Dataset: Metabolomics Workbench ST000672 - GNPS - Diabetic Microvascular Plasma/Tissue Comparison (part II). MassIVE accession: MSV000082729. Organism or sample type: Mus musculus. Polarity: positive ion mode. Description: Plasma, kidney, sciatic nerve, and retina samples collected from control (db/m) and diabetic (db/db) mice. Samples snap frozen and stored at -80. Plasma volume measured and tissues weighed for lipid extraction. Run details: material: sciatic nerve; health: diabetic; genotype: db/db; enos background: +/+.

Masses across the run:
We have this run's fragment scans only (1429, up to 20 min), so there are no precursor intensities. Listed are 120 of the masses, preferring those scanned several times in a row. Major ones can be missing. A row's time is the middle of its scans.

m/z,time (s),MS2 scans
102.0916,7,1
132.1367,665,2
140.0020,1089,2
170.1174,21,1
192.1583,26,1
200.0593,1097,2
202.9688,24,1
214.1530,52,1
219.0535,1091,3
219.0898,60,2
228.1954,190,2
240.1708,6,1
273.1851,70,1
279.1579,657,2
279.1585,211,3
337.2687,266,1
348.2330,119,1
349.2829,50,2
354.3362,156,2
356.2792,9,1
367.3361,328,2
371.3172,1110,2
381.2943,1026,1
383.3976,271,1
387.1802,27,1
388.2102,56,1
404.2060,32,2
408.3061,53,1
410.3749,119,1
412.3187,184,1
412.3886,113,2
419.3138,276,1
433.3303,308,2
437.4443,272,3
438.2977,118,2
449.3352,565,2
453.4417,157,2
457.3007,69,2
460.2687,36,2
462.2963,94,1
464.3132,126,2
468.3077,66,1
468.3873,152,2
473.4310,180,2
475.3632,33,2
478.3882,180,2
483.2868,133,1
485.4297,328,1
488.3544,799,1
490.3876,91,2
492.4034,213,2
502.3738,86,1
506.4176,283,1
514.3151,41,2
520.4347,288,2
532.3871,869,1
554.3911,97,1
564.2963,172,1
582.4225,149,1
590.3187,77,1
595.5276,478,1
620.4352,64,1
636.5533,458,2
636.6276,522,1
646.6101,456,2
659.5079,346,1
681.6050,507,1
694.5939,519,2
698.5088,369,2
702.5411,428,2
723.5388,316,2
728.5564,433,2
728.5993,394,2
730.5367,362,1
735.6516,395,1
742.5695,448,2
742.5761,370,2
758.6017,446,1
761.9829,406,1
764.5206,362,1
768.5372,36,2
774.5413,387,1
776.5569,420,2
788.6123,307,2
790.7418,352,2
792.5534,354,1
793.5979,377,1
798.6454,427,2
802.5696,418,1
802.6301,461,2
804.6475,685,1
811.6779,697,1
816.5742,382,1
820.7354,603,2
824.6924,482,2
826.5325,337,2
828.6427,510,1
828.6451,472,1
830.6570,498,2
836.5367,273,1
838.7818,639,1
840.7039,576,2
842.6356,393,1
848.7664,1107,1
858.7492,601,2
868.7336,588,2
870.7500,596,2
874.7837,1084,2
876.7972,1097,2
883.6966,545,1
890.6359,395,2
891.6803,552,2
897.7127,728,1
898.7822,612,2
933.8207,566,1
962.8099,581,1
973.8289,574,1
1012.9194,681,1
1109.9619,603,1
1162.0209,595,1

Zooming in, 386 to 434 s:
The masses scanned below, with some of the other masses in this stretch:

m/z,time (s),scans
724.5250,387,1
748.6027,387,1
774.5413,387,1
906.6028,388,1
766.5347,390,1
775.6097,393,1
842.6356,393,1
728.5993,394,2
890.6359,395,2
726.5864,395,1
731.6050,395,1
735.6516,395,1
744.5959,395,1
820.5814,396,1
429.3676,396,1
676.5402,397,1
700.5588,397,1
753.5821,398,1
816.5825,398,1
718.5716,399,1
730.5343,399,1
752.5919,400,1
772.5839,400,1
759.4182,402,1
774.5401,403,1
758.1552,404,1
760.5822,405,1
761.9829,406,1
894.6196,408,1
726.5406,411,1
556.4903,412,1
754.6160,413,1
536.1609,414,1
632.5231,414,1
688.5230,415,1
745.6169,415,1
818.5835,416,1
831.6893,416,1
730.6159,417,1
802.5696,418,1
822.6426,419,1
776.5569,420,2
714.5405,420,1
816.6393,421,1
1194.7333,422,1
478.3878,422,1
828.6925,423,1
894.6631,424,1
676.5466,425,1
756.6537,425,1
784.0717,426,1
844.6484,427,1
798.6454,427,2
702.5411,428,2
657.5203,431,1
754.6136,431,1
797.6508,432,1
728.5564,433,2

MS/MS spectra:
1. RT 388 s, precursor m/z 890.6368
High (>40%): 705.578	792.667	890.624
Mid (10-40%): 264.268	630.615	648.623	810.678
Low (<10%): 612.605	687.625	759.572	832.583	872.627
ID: Tentatively the lipid SHexCer 42:2;O2 (C48H91NO11S, [M+H]+).
Annotated peaks: 872.627 C48H90NO10S+ loss of H2O | 810.678 C48H92NO8+ loss of SO3 | 792.667 C48H90NO7+ loss of H2O4S | 705.578 C47H77O4+ | 687.625 C45H83O4+ | 630.615 C42H80NO2+ | 612.605 C42H78NO+ | 264.268 C18H34N+

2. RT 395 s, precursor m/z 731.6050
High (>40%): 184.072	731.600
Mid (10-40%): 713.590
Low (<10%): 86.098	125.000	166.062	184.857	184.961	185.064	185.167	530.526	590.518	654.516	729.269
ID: sphingomyelin; SM 36:1;O2; C41H83N2O6P; [M+H]+. Only the total of carbons and double bonds is known.
Annotated peaks: 731.600 C41H84N2O6P+ (precursor) | 713.590 C41H82N2O5P+ loss of H2O | 184.072 C5H15NO4P+ | 125.000 C2H6O4P+

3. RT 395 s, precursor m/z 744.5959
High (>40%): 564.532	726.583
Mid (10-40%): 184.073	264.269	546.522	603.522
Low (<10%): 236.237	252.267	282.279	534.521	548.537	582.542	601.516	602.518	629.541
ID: Tentatively the lipid HexCer 36:1;O3 (C42H81NO9, [M+H]+).
Annotated peaks: 726.583 C42H80NO8+ loss of H2O | 603.522 C35H71O7+ | 564.532 C36H70NO3+ | 548.537 C36H70NO2+ | 546.522 C36H68NO2+ | 534.521 C35H68NO2+ | 264.269 C18H34N+ | 236.237 C16H30N+

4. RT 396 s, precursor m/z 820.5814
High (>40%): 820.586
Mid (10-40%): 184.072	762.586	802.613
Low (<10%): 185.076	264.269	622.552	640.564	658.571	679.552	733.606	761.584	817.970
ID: Composition C47H83NO8P+; not identified further.

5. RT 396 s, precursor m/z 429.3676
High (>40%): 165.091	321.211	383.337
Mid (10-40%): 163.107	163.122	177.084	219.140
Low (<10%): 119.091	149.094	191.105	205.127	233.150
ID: Ion formula probably C29H49O2+. The call may need more than this one scan.

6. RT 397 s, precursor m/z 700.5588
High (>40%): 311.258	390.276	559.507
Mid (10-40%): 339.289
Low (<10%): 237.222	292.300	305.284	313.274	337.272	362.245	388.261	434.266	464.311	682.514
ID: Formula candidates: C40H79NO6P+ 0.47.

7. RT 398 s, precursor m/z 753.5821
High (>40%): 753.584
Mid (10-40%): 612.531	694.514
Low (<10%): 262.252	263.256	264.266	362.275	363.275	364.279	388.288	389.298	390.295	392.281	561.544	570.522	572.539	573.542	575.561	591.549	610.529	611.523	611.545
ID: Elutes with scan 2, and together they fit one molecule, C41H83N2O6P, as [M+H]+ there and [M+Na]+ here. That would make the ion C41H83N2NaO6P+.
Annotated peaks: 753.584 C41H83N2NaO6P+ (precursor) | 694.514 C38H74NNaO6P+ loss of C3H9N | 390.295 C22H41NNaO3+ | 264.266 C16H35NNa+

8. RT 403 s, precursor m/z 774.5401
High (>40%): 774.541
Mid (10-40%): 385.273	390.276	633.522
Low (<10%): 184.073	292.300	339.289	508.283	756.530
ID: C45H77NO7P+; most likely C45H76NO7P as [M+H]+. No structure assigned. Class: Glycerophospholipids.
Annotated peaks: 774.541 C45H77NO7P+ (precursor) | 756.530 C45H75NO6P+ loss of H2O | 508.283 C27H43NO6P+ | 339.289 C21H39O3+

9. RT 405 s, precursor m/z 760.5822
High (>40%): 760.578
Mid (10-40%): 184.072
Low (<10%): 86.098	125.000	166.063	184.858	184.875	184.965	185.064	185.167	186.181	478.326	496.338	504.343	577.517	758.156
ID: phosphatidylcholine; PC 34:1; C42H82NO8P; [M+H]+.
Annotated peaks: 760.578 C42H83NO8P+ (precursor) | 577.517 C37H69O4+ | 504.343 C26H51NO6P+ | 496.338 C24H51NO7P+ | 184.072 C5H15NO4P+ | 125.000 C2H6O4P+

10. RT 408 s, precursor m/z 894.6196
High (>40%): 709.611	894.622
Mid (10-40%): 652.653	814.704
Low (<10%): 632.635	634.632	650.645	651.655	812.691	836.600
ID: PS 44:5, C50H88NO10P, [M+H]+; phosphatidylserine by its class-specific fragments. Only the total of carbons and double bonds is known.
Annotated peaks: 894.622 C50H89NO10P+ (precursor) | 650.645 C42H84NO3+ | 634.632 C45H80N+

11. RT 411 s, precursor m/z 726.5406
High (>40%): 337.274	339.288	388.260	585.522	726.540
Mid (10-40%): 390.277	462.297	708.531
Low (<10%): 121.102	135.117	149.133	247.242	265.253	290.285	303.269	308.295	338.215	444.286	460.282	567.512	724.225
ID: C41H77NO7P+; most likely C41H76NO7P as [M+H]+. No structure assigned.
Annotated peaks: 726.540 C41H77NO7P+ (precursor) | 708.531 C41H75NO6P+ loss of H2O | 585.522 C39H69O3+ | 462.297 C23H45NO6P+ | 388.260 C20H39NO4P+ | 339.288 C21H39O3+ | 337.274 C21H37O3+ | 308.295 C20H38NO+ | 303.269 C21H35O+ | 290.285 C20H36N+ | 265.253 C18H33O+

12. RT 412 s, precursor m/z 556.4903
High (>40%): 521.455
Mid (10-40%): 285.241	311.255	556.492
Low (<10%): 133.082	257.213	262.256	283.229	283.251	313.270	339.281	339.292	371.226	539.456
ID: diacylglycerol; DG 30:1; C33H62O5; [M+NH4]+. Sum composition; the individual chains are not resolved.
Annotated peaks: 556.492 C33H66NO5+ (precursor) | 521.455 C33H61O4+ loss of H2O + NH3 | 339.292 C21H39O3+ | 285.241 C17H33O3+ | 257.213 C15H29O3+

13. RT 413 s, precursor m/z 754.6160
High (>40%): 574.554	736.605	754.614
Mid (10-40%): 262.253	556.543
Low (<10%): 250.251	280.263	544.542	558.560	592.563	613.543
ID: Tentatively the lipid HexCer 38:2;O2 (C44H83NO8, [M+H]+).
Annotated peaks: 754.614 C44H84NO8+ (precursor) | 736.605 C44H82NO7+ loss of H2O | 592.563 C38H74NO3+ | 574.554 C38H72NO2+ | 556.543 C38H70NO+ | 262.253 C18H32N+

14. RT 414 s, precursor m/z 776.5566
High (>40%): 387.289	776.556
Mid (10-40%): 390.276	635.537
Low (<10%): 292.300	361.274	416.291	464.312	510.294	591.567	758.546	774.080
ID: C45H79NO7P+; most likely C45H78NO7P as [M+H]+. No structure assigned.
Annotated peaks: 776.556 C45H79NO7P+ (precursor) | 758.546 C45H77NO6P+ loss of H2O | 510.294 C27H45NO6P+ | 416.291 C22H43NO4P+ | 390.276 C20H41NO4P+ | 387.289 C25H39O3+ | 361.274 C23H37O3+

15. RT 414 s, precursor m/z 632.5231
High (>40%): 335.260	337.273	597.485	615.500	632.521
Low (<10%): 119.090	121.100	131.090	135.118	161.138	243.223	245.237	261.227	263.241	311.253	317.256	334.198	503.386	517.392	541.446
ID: Fragments are those of a diacylglycerol. Mass fits DG 18:2_18:3, C39H66O5, as [M+NH4]+. Double-bond positions are not determined.
Annotated peaks: 632.521 C39H70NO5+ (precursor) | 615.500 C39H67O5+ loss of NH3 | 597.485 C39H65O4+ loss of H2O + NH3 | 337.273 C21H37O3+ | 335.260 C21H35O3+

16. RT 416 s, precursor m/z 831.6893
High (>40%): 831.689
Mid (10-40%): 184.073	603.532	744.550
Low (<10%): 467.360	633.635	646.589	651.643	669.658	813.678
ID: Ion formula probably C47H96N2O7P+.

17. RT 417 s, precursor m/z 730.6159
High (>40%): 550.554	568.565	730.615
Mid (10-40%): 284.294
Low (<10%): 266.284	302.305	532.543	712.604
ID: Probably HexCer 36:0;O2, C42H83NO8, as [M+H]+.
Annotated peaks: 730.615 C42H84NO8+ (precursor) | 568.565 C36H74NO3+ | 550.554 C36H72NO2+ | 532.543 C36H70NO+ | 284.294 C18H38NO+

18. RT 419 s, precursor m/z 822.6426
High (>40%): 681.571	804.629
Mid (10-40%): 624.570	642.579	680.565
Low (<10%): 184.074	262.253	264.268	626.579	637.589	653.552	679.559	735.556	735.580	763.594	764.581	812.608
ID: Composition C48H88NO9+; not identified further. Class: Sphingolipids.
Annotated peaks: 804.629 C48H86NO8+ loss of H2O | 680.565 C37H78NO9+ | 624.570 C42H74NO2+ | 264.268 C18H34N+

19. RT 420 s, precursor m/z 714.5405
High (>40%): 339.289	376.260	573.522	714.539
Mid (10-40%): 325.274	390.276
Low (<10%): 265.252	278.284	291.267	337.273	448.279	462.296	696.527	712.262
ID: Ion formula probably C40H77NO7P+.
Annotated peaks: 714.539 C40H77NO7P+ (precursor) | 573.522 C38H69O3+ | 462.296 C23H45NO6P+ | 390.276 C20H41NO4P+ | 376.260 C19H39NO4P+ | 339.289 C21H39O3+ | 325.274 C20H37O3+

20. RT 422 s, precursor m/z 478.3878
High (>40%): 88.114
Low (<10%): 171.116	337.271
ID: Ion formula probably C29H52NO4+. This scan alone may not settle the call. Much of the strong signal is not assigned to this ion.

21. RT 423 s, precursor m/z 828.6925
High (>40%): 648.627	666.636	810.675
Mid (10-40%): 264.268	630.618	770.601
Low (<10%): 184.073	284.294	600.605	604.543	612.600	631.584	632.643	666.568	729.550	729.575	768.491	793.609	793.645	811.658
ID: Ion formula probably C48H94NO9+.
Annotated peaks: 666.636 C42H84NO4+ | 648.627 C42H82NO3+ | 630.618 C42H80NO2+ | 284.294 C18H38NO+ | 264.268 C18H34N+

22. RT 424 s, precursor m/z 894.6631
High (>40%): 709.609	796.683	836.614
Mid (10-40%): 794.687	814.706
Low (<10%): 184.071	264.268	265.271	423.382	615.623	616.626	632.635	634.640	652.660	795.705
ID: Tentatively the lipid SHexCer 42:1;O2 (C48H93NO11S, [M+H]+). The selected precursor is its M+2 isotope peak.

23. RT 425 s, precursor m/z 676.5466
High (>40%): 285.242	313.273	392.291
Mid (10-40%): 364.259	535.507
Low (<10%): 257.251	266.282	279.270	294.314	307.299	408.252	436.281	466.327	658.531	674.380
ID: Formula candidates: C41H74NO6+ 0.50. The first would be C41H70O6 as [M+NH4]+. If C41H74NO6+: fragments: 535.507 C35H67O3+, 313.273 C19H37O3+, 294.314 C20H40N+, 285.242 C17H33O3+.

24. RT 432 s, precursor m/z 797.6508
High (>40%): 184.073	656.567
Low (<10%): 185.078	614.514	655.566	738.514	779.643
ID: Ion formula probably C46H90N2O6P+.
Annotated peaks: 779.643 C46H88N2O5P+ loss of H2O | 184.073 C5H15NO4P+

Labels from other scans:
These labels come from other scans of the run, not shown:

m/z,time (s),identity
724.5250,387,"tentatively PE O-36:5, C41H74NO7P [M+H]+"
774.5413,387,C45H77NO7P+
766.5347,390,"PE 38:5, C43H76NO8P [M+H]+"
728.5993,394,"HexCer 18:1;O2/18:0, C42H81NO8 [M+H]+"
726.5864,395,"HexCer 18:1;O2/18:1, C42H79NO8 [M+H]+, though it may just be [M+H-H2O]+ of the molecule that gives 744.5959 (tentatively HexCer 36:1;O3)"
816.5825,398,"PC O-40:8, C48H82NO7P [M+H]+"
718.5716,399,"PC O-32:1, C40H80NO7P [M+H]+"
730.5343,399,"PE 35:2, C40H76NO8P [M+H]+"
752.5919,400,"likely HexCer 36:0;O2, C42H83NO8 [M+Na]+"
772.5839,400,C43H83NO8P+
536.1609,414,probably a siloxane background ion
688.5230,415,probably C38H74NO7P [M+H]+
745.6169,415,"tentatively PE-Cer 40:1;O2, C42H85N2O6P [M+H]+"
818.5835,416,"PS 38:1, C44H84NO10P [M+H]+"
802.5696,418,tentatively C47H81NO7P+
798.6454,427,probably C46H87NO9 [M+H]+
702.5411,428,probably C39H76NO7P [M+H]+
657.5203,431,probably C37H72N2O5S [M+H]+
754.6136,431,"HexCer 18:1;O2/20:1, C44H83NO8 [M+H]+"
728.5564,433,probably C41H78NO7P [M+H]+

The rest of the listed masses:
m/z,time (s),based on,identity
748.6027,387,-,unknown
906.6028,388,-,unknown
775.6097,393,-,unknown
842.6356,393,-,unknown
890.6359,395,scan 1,"tentatively SHexCer 42:2;O2, C48H91NO11S [M+H]+"
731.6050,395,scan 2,"SM 36:1;O2, C41H83N2O6P [M+H]+"
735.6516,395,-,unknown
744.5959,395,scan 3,"tentatively HexCer 36:1;O3, C42H81NO9 [M+H]+"
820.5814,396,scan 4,probably C47H83NO8P+
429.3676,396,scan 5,tentatively C29H49O2+
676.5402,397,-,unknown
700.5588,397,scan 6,unknown
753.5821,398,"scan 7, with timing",probably [M+Na]+ of the molecule that gives 731.6050 (SM 36:1;O2)
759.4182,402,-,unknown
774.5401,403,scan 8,probably C45H76NO7P [M+H]+
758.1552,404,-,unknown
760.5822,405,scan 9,"PC 34:1, C42H82NO8P [M+H]+"
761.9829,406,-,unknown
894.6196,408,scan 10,"PS 44:5, C50H88NO10P [M+H]+"
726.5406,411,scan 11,probably C41H76NO7P [M+H]+
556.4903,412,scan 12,"DG 30:1, C33H62O5 [M+NH4]+"
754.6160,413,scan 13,"tentatively HexCer 38:2;O2, C44H83NO8 [M+H]+"
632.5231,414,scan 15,"DG 18:2_18:3, C39H66O5 [M+NH4]+"
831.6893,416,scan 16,tentatively C47H96N2O7P+
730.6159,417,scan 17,"likely HexCer 36:0;O2, C42H83NO8 [M+H]+"
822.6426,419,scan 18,C48H88NO9+
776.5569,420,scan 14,probably C45H78NO7P [M+H]+
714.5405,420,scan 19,tentatively C40H77NO7P+
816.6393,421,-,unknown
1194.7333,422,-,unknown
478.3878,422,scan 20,tentatively C29H52NO4+ (the spectrum may be mixed)
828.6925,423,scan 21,tentatively C48H94NO9+
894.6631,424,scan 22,perhaps an isotope peak of C48H94NO11S+
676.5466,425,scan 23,unknown
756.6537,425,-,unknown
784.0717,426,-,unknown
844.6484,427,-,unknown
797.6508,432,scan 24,tentatively C46H90N2O6P+

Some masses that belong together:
- At 395 s, 2 masses probably come from one molecule, SM 36:1;O2 (C41H83N2O6P): 731.6050 [M+H]+ and 753.5821 [M+Na]+.